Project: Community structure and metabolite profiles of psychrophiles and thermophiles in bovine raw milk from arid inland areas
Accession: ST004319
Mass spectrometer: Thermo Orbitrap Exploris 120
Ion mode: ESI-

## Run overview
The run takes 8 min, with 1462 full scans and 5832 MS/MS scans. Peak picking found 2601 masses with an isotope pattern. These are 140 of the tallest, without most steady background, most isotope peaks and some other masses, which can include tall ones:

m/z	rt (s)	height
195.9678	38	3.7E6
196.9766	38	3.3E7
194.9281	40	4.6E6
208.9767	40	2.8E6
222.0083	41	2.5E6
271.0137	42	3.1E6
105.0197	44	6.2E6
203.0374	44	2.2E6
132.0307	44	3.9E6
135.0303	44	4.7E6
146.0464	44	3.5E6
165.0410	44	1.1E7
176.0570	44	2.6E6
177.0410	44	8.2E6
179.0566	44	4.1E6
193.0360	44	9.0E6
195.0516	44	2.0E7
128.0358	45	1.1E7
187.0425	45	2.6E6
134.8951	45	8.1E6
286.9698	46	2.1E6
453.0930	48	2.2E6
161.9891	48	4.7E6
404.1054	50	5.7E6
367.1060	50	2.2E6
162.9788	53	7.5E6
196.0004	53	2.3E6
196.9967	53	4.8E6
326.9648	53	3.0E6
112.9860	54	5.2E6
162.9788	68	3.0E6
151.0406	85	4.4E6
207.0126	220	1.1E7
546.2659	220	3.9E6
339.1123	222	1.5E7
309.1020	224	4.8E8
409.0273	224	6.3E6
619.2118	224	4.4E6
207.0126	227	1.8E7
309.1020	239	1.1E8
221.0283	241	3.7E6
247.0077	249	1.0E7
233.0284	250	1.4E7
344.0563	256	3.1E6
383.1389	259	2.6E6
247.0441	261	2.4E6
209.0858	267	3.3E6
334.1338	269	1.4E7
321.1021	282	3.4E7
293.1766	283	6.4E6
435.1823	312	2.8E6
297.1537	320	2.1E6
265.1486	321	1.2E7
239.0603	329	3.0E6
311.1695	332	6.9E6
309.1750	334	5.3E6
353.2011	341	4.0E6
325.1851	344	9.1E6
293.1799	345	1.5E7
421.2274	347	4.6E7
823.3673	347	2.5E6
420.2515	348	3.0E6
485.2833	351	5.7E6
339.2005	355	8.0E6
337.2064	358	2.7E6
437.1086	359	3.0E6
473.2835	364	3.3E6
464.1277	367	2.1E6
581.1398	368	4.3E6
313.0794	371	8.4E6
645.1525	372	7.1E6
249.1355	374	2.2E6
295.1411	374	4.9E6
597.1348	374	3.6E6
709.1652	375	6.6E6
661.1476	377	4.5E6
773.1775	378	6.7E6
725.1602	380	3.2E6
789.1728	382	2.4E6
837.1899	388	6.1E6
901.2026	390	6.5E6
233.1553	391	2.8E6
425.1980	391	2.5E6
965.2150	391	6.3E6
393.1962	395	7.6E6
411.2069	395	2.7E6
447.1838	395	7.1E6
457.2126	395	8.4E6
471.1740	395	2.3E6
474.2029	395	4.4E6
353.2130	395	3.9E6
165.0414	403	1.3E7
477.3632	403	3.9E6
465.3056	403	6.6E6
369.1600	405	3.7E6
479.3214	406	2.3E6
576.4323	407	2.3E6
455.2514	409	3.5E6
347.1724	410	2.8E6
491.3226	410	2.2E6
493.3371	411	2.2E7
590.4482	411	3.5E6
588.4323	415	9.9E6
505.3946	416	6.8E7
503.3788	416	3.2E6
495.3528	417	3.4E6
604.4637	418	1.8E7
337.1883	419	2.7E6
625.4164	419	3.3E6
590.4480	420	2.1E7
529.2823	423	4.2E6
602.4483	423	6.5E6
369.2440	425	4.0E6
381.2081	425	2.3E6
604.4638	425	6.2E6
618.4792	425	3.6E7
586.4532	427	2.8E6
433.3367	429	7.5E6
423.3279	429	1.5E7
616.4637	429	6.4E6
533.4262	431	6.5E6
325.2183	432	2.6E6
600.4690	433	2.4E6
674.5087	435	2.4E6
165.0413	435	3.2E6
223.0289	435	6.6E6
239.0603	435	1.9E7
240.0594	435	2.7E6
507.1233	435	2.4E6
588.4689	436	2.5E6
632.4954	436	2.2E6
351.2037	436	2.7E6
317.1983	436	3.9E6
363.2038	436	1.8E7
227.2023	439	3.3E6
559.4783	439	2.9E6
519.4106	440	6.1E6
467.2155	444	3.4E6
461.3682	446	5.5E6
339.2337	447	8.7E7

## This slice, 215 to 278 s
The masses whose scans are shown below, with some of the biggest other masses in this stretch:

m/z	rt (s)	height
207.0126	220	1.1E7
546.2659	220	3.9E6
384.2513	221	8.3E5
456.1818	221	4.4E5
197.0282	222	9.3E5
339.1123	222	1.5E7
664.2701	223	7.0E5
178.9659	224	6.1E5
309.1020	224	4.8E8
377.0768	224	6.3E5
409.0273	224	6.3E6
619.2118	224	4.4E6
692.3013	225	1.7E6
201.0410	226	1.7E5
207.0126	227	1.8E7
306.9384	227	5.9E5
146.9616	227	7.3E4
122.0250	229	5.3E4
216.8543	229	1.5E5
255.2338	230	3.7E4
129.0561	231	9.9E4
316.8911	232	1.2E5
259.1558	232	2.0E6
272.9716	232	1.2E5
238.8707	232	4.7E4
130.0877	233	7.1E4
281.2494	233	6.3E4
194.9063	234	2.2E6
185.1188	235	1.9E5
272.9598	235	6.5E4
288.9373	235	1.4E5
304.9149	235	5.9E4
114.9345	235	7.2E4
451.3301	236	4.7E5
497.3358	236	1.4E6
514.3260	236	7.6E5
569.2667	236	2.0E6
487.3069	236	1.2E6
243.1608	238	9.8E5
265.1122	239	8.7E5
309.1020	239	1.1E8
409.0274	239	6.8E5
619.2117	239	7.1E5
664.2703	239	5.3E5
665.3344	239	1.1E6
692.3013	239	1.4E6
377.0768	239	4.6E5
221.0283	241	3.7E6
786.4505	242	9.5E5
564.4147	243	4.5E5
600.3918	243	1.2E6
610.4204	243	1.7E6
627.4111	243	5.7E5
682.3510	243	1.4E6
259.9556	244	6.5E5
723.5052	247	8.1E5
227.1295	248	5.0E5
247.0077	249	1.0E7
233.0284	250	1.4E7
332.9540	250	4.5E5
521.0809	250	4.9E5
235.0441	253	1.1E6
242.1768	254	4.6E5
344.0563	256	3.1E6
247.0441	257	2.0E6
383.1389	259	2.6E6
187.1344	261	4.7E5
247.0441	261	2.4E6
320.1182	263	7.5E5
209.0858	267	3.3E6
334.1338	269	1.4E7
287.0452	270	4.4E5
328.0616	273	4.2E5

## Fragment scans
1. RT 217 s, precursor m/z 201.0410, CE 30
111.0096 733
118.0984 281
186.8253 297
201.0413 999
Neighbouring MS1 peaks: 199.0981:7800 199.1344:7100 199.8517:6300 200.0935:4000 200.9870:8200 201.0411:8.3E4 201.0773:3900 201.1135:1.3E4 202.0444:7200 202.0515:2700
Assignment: Likely formula C8H10O6 ([M-H]-, ion C8H9O6-).
Ranked candidates for C8H10O6 [M-H]-: 10% Ethyl aconitate, CCOC(=O)C=C(CC(=O)O)C(=O)O; 4% COC(=O)C1C2OC2C(O)C2OC21O; 86% something else

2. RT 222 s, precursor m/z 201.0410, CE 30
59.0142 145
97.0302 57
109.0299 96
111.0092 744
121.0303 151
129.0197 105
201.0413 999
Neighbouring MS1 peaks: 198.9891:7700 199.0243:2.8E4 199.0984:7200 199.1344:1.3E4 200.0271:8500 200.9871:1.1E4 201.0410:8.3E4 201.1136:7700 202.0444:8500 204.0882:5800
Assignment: Peaks explained: 129.0197 C5H5O4-, 121.0303 C7H5O2-, 111.0092 C5H3O3-, 109.0299 C6H5O2-, 97.0302 C5H5O2-, 59.0142 C2H3O2-. Ion formula C8H9O6-; adduct and structure open.

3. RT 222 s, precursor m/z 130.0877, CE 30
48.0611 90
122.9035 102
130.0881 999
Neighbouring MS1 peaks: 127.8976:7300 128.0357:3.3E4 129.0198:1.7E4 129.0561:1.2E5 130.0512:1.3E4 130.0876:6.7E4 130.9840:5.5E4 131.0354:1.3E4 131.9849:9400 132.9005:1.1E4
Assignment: Ion formula C6H12NO2-; adduct and structure open. A better scan would help confirm this.

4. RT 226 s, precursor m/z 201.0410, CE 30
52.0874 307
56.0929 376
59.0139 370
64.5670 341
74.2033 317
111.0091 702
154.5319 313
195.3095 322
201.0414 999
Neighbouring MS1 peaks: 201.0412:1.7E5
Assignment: Fragments: 111.0091 C5H3O3-, 59.0139 C2H3O2-. Ion formula C8H9O6-; adduct and structure open.

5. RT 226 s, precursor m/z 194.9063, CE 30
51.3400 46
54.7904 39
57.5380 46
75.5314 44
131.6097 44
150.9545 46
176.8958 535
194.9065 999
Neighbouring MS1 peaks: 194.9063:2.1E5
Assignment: Reads as inorganic or metal-containing ion. A better scan would help confirm this.

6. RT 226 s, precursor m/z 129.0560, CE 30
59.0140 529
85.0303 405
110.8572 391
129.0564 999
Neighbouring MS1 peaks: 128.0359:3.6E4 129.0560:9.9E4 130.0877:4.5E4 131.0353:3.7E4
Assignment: Peaks explained: 85.0303 C4H5O2-, 59.0140 C2H3O2-. Ion formula C6H9O3-; adduct and structure open.

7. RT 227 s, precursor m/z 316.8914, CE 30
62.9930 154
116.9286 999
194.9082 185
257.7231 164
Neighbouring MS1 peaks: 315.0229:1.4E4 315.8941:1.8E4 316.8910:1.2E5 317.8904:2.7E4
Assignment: Reads as inorganic or metal-containing ion.

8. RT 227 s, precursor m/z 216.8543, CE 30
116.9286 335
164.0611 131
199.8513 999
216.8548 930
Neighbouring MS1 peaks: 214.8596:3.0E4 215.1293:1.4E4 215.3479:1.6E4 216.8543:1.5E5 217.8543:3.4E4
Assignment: Reads as inorganic or metal-containing ion. A better scan would help confirm this.

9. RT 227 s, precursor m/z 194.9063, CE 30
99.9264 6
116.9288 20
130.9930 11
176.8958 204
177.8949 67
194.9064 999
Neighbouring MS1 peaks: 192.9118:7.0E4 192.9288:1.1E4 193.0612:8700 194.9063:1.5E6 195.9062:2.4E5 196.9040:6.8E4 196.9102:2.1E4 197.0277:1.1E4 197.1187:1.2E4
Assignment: Reads as inorganic or metal-containing ion.

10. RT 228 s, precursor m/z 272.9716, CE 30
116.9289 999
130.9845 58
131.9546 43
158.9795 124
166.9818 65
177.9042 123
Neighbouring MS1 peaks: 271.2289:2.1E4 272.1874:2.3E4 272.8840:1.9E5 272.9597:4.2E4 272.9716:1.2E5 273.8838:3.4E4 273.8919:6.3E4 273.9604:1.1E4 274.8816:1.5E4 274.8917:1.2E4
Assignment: Reads as inorganic or metal-containing ion. The spectrum may be mixed.

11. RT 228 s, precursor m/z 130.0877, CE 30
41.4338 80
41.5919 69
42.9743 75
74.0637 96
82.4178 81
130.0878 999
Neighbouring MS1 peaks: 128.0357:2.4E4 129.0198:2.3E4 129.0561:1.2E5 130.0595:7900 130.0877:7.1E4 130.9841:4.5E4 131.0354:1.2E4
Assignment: Ion formula C6H12NO2-; adduct and structure open. A better scan would help confirm this.

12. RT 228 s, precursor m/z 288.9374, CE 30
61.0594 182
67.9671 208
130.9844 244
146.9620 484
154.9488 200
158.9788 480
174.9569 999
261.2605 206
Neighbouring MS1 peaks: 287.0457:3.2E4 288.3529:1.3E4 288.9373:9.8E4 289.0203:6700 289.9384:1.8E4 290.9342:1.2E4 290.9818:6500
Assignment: Reads as inorganic or metal-containing ion.

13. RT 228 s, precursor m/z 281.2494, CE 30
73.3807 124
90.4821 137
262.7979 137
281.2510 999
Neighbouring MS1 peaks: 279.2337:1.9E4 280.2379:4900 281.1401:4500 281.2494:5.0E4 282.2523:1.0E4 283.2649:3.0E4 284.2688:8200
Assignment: Tentative composition C18H33O2-. A better scan would help confirm this.

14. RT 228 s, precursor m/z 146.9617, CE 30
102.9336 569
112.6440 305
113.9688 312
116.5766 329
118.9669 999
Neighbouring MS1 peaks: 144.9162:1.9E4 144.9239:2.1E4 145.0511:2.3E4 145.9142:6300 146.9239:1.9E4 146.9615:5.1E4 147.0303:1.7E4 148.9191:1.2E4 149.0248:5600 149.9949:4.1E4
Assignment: Reads as inorganic or metal-containing ion. A better scan would help confirm this.

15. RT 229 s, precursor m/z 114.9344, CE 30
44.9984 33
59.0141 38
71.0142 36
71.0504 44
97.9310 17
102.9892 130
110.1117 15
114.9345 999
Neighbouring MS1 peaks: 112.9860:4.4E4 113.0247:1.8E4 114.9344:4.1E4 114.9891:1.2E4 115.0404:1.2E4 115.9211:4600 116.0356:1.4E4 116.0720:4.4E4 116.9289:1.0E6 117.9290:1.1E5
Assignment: Unknown.

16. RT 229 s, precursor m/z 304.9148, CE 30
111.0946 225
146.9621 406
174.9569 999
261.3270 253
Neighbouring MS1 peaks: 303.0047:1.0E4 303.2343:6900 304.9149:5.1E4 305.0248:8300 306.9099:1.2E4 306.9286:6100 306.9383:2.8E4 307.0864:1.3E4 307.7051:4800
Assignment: Reads as inorganic or metal-containing ion.

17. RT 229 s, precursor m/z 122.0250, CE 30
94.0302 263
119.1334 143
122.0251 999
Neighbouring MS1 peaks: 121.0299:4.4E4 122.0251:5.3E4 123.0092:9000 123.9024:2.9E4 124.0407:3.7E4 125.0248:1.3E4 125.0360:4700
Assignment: Mass differences fit CO to 94.0302. Likely formula C6H5NO2 ([M-H]-, ion C6H4NO2-). A better scan would help confirm this.
Ranked candidates for C6H5NO2 [M-H]-: 13% 5-iminocyclohex-3-ene-1,2-dione, N=C1C=CC(=O)C(=O)C1; 5% 5-propa-1,2-dienyl-1,2-oxazol-3-one, C=C=Cc1cc(=O)[nH]o1; 3% 5-hydroxypyridine-2-carbaldehyde, O=Cc1ccc(O)cn1; 79% something else

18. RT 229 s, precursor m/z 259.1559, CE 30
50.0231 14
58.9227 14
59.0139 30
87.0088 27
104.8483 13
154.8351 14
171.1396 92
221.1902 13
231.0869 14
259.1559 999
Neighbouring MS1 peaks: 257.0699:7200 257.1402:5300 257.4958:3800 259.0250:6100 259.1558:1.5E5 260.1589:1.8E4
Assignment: Assigned ions: 171.1396 C10H19O2-, 87.0088 C3H3O3-, 59.0139 C2H3O2-. Ion formula C13H23O5-; adduct and structure open.

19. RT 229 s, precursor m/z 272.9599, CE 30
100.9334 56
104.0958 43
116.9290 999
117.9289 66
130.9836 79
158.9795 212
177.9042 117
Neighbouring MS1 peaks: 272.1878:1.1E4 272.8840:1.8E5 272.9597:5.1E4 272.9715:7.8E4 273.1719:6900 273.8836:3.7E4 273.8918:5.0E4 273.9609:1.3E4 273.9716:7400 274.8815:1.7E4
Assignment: Reads as inorganic or metal-containing ion. The spectrum may be mixed.

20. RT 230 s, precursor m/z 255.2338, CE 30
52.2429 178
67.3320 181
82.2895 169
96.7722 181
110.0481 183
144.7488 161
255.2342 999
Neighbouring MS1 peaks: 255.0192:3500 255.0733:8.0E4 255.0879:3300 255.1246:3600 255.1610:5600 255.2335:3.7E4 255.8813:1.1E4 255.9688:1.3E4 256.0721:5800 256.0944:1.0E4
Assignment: Tentative composition C16H31O2-. A better scan would help confirm this. Some main peaks are unassigned, so the spectrum may be mixed. The spectrum may be mixed.

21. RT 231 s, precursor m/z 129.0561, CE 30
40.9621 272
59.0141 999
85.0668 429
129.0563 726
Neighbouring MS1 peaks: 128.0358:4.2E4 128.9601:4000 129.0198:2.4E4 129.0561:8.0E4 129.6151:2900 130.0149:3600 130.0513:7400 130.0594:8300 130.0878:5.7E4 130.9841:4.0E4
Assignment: Assigned ions: 85.0668 C5H9O-, 59.0141 C2H3O2-. Ion formula C6H9O3-; adduct and structure open.

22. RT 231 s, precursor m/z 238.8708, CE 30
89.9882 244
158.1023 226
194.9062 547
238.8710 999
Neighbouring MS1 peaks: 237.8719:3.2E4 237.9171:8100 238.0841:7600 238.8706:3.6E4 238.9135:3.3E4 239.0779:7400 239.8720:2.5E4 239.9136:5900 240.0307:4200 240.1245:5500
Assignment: Reads as inorganic or metal-containing ion. A better scan would help confirm this. The spectrum may be mixed.

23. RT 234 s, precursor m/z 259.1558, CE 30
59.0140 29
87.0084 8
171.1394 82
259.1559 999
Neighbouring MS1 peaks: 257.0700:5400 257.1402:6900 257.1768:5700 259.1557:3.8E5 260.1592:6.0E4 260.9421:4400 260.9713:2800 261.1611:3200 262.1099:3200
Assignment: Assigned product ions: 171.1394 C10H19O2-, 59.0140 C2H3O2-. Likely formula C13H24O5 ([M-H]-, ion C13H23O5-).

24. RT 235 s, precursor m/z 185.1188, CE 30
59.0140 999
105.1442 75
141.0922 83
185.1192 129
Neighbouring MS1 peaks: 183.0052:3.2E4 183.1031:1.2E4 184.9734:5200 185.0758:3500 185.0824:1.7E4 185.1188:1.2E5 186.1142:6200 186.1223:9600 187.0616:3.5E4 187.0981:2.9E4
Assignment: Assigned ions: 141.0922 C8H13O2-, 59.0140 C2H3O2-. Likely formula C10H18O3 ([M-H]-, ion C10H17O3-).

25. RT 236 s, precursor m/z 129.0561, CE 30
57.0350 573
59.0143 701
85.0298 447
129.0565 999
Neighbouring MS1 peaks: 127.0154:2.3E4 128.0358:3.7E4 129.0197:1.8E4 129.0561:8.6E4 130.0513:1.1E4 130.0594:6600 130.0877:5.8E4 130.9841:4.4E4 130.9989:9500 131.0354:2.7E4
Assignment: Assigned product ions: 85.0298 C4H5O2-, 59.0143 C2H3O2-, 57.0350 C3H5O-. Ion formula C6H9O3-; adduct and structure open.

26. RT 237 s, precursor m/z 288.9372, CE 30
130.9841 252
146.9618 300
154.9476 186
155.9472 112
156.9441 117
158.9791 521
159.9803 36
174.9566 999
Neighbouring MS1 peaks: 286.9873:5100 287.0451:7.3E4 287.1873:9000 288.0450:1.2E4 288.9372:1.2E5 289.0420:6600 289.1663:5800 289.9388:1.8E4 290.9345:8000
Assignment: Reads as inorganic or metal-containing ion.

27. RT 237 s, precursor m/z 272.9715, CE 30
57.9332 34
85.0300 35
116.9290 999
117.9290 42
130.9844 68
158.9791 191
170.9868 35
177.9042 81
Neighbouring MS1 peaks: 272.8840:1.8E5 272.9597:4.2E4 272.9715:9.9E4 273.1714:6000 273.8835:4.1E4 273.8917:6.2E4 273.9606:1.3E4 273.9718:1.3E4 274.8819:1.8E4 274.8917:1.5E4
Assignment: Reads as inorganic or metal-containing ion. The spectrum may be mixed.

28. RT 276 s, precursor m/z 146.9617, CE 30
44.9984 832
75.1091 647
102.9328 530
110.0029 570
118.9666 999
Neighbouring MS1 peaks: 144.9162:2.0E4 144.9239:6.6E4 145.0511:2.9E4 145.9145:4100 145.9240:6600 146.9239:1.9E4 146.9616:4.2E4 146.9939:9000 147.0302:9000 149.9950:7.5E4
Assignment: Reads as inorganic or metal-containing ion. A better scan would help confirm this.

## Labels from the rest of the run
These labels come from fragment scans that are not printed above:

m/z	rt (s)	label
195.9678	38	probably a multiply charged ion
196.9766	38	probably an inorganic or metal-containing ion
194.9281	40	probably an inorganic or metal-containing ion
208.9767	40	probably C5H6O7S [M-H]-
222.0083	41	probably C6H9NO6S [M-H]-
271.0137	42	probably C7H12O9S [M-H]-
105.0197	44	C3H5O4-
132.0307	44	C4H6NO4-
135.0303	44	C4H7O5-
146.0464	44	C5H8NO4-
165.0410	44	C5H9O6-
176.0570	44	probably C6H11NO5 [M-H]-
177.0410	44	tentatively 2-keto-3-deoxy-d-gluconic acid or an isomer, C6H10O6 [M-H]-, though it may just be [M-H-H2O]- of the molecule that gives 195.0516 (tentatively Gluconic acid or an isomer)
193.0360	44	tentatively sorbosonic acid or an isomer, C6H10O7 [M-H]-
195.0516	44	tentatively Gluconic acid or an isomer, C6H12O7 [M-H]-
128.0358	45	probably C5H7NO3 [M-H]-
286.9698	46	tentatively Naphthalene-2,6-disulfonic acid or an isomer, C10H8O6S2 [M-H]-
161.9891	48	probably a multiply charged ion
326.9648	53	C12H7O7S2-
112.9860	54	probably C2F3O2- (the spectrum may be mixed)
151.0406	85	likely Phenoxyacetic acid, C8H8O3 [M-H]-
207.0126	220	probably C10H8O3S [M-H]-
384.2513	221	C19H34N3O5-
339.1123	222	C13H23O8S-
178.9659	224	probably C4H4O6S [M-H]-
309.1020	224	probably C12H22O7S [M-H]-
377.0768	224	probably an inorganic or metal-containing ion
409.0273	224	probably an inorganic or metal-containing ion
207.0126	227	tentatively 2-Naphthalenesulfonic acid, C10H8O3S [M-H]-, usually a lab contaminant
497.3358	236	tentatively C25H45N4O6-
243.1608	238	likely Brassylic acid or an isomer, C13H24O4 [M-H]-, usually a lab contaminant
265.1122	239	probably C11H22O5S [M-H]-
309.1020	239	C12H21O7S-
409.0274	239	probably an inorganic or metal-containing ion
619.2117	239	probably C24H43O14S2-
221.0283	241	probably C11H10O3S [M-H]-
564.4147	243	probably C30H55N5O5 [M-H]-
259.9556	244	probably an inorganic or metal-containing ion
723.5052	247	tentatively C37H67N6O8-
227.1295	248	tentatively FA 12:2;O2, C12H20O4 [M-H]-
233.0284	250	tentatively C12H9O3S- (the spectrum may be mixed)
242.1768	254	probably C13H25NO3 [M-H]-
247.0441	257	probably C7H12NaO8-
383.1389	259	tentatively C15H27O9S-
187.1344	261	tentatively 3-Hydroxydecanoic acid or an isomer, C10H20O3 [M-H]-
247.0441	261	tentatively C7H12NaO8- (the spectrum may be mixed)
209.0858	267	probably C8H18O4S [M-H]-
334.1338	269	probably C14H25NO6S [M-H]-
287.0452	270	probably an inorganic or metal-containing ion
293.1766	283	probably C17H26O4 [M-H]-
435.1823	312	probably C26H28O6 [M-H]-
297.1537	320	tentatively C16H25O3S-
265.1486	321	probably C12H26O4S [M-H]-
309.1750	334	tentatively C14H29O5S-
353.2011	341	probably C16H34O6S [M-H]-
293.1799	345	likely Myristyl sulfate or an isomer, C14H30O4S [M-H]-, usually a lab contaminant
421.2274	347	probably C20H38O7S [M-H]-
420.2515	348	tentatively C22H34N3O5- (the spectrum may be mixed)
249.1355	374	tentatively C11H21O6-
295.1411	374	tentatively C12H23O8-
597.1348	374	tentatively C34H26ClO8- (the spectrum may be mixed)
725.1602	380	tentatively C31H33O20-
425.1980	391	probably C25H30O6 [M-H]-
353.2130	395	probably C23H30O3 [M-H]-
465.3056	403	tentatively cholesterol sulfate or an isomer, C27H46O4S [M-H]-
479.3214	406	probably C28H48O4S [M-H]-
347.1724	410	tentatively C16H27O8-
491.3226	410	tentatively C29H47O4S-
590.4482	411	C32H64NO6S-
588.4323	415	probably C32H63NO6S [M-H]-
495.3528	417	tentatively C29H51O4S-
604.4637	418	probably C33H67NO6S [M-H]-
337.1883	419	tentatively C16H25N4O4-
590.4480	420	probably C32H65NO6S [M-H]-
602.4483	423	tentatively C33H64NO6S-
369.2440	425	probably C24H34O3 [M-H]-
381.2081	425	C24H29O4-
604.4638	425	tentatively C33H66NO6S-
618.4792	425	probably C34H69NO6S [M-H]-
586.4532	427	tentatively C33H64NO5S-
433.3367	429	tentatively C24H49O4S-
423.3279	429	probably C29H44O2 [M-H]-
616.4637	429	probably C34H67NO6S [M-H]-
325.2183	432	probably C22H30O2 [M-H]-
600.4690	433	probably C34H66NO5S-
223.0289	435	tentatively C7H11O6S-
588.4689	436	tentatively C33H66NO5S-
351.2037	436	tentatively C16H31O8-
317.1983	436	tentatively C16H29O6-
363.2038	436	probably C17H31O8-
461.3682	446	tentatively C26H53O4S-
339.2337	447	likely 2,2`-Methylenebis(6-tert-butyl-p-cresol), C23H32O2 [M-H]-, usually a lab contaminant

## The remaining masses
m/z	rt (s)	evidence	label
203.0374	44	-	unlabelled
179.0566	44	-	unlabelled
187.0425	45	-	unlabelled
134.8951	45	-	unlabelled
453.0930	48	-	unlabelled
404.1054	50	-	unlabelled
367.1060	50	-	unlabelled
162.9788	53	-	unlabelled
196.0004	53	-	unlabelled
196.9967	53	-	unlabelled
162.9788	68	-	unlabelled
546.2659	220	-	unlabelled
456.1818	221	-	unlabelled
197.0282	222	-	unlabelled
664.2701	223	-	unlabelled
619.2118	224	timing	probably [2M-H]- of the molecule that gives 309.1020 (C12H22O7S)
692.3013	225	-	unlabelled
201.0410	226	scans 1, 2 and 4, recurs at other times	probably C8H10O6 [M-H]- (perhaps background, or a peak's tail)
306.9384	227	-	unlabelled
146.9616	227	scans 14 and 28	probably an inorganic or metal-containing ion
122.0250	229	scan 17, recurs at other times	probably C6H5NO2 [M-H]- (perhaps background, or a peak's tail)
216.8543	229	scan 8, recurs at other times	probably an inorganic or metal-containing ion (perhaps background, or a peak's tail)
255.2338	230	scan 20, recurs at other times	tentatively C16H31O2- (the spectrum may be mixed) (perhaps background, or a peak's tail)
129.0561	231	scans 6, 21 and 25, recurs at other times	C6H9O3- (perhaps background, or a peak's tail)
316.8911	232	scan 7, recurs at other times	probably an inorganic or metal-containing ion (perhaps background, or a peak's tail)
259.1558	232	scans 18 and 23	probably C13H24O5 [M-H]-
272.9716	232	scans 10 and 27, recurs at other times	probably an inorganic or metal-containing ion (perhaps background, or a peak's tail)
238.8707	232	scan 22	probably an inorganic or metal-containing ion
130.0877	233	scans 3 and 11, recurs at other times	probably C6H12NO2- (perhaps background, or a peak's tail)
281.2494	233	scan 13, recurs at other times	tentatively C18H33O2- (perhaps background, or a peak's tail)
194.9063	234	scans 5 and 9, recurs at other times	probably an inorganic or metal-containing ion (perhaps background, or a peak's tail)
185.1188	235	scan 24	probably C10H18O3 [M-H]-
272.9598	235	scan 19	probably an inorganic or metal-containing ion
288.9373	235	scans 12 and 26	probably an inorganic or metal-containing ion
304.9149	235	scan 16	probably an inorganic or metal-containing ion
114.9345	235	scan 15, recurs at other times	unlabelled (perhaps background, or a peak's tail)
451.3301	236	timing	probably [M-H]- of the molecule that gives 497.3358 (tentatively C24H44N4O4)
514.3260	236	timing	probably [M+NO3]- of the molecule that gives 497.3358 (tentatively C24H44N4O4)
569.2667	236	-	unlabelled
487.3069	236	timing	probably [M+Cl]- of the molecule that gives 497.3358 (tentatively C24H44N4O4)
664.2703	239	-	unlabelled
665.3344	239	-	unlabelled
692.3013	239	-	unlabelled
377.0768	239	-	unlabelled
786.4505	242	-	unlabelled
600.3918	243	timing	probably [M+Cl]- of the molecule that gives 564.4147 (C30H55N5O5)
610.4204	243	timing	probably [M+HCOO]- of the molecule that gives 564.4147 (C30H55N5O5)
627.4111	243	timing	probably [M+NO3]- of the molecule that gives 564.4147 (C30H55N5O5)
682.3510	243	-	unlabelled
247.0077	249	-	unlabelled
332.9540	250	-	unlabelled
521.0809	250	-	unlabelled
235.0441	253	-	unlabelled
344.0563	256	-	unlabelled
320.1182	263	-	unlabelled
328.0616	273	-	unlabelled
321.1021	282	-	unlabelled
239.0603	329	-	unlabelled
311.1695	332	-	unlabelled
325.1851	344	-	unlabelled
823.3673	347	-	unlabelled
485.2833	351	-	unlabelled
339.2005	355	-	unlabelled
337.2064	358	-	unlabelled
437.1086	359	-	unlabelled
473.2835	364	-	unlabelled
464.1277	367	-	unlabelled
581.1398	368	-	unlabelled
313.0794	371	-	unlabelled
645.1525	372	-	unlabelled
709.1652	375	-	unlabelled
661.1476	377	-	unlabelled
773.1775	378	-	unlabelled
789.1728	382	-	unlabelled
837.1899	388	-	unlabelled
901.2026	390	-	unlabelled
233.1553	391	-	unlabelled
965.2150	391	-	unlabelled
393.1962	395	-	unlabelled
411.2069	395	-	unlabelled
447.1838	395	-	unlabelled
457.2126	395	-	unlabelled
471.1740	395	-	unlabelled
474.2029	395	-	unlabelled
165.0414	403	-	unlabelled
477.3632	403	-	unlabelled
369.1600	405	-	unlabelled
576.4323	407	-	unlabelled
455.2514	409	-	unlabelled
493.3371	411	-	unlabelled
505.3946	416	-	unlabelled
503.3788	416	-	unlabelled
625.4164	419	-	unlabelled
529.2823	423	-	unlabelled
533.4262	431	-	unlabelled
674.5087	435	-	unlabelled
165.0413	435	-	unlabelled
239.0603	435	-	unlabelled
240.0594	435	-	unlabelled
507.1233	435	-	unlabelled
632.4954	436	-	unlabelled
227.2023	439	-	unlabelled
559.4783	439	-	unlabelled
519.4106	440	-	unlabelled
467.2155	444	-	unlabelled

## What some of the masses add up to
- At 224 s, 2 masses probably come from one molecule, C12H22O7S: 309.1020 [M-H]- and 619.2118 [2M-H]-.
- At 236 s, 4 masses probably come from one molecule, C24H44N4O4: 497.3358 [M+HCOO]-, 451.3301 [M-H]-, 487.3069 [M+Cl]- and 514.3260 [M+NO3]-.
- At 243 s, 4 masses probably come from one molecule, C30H55N5O5: 564.4147 [M-H]-, 610.4204 [M+HCOO]-, 600.3918 [M+Cl]- and 627.4111 [M+NO3]-.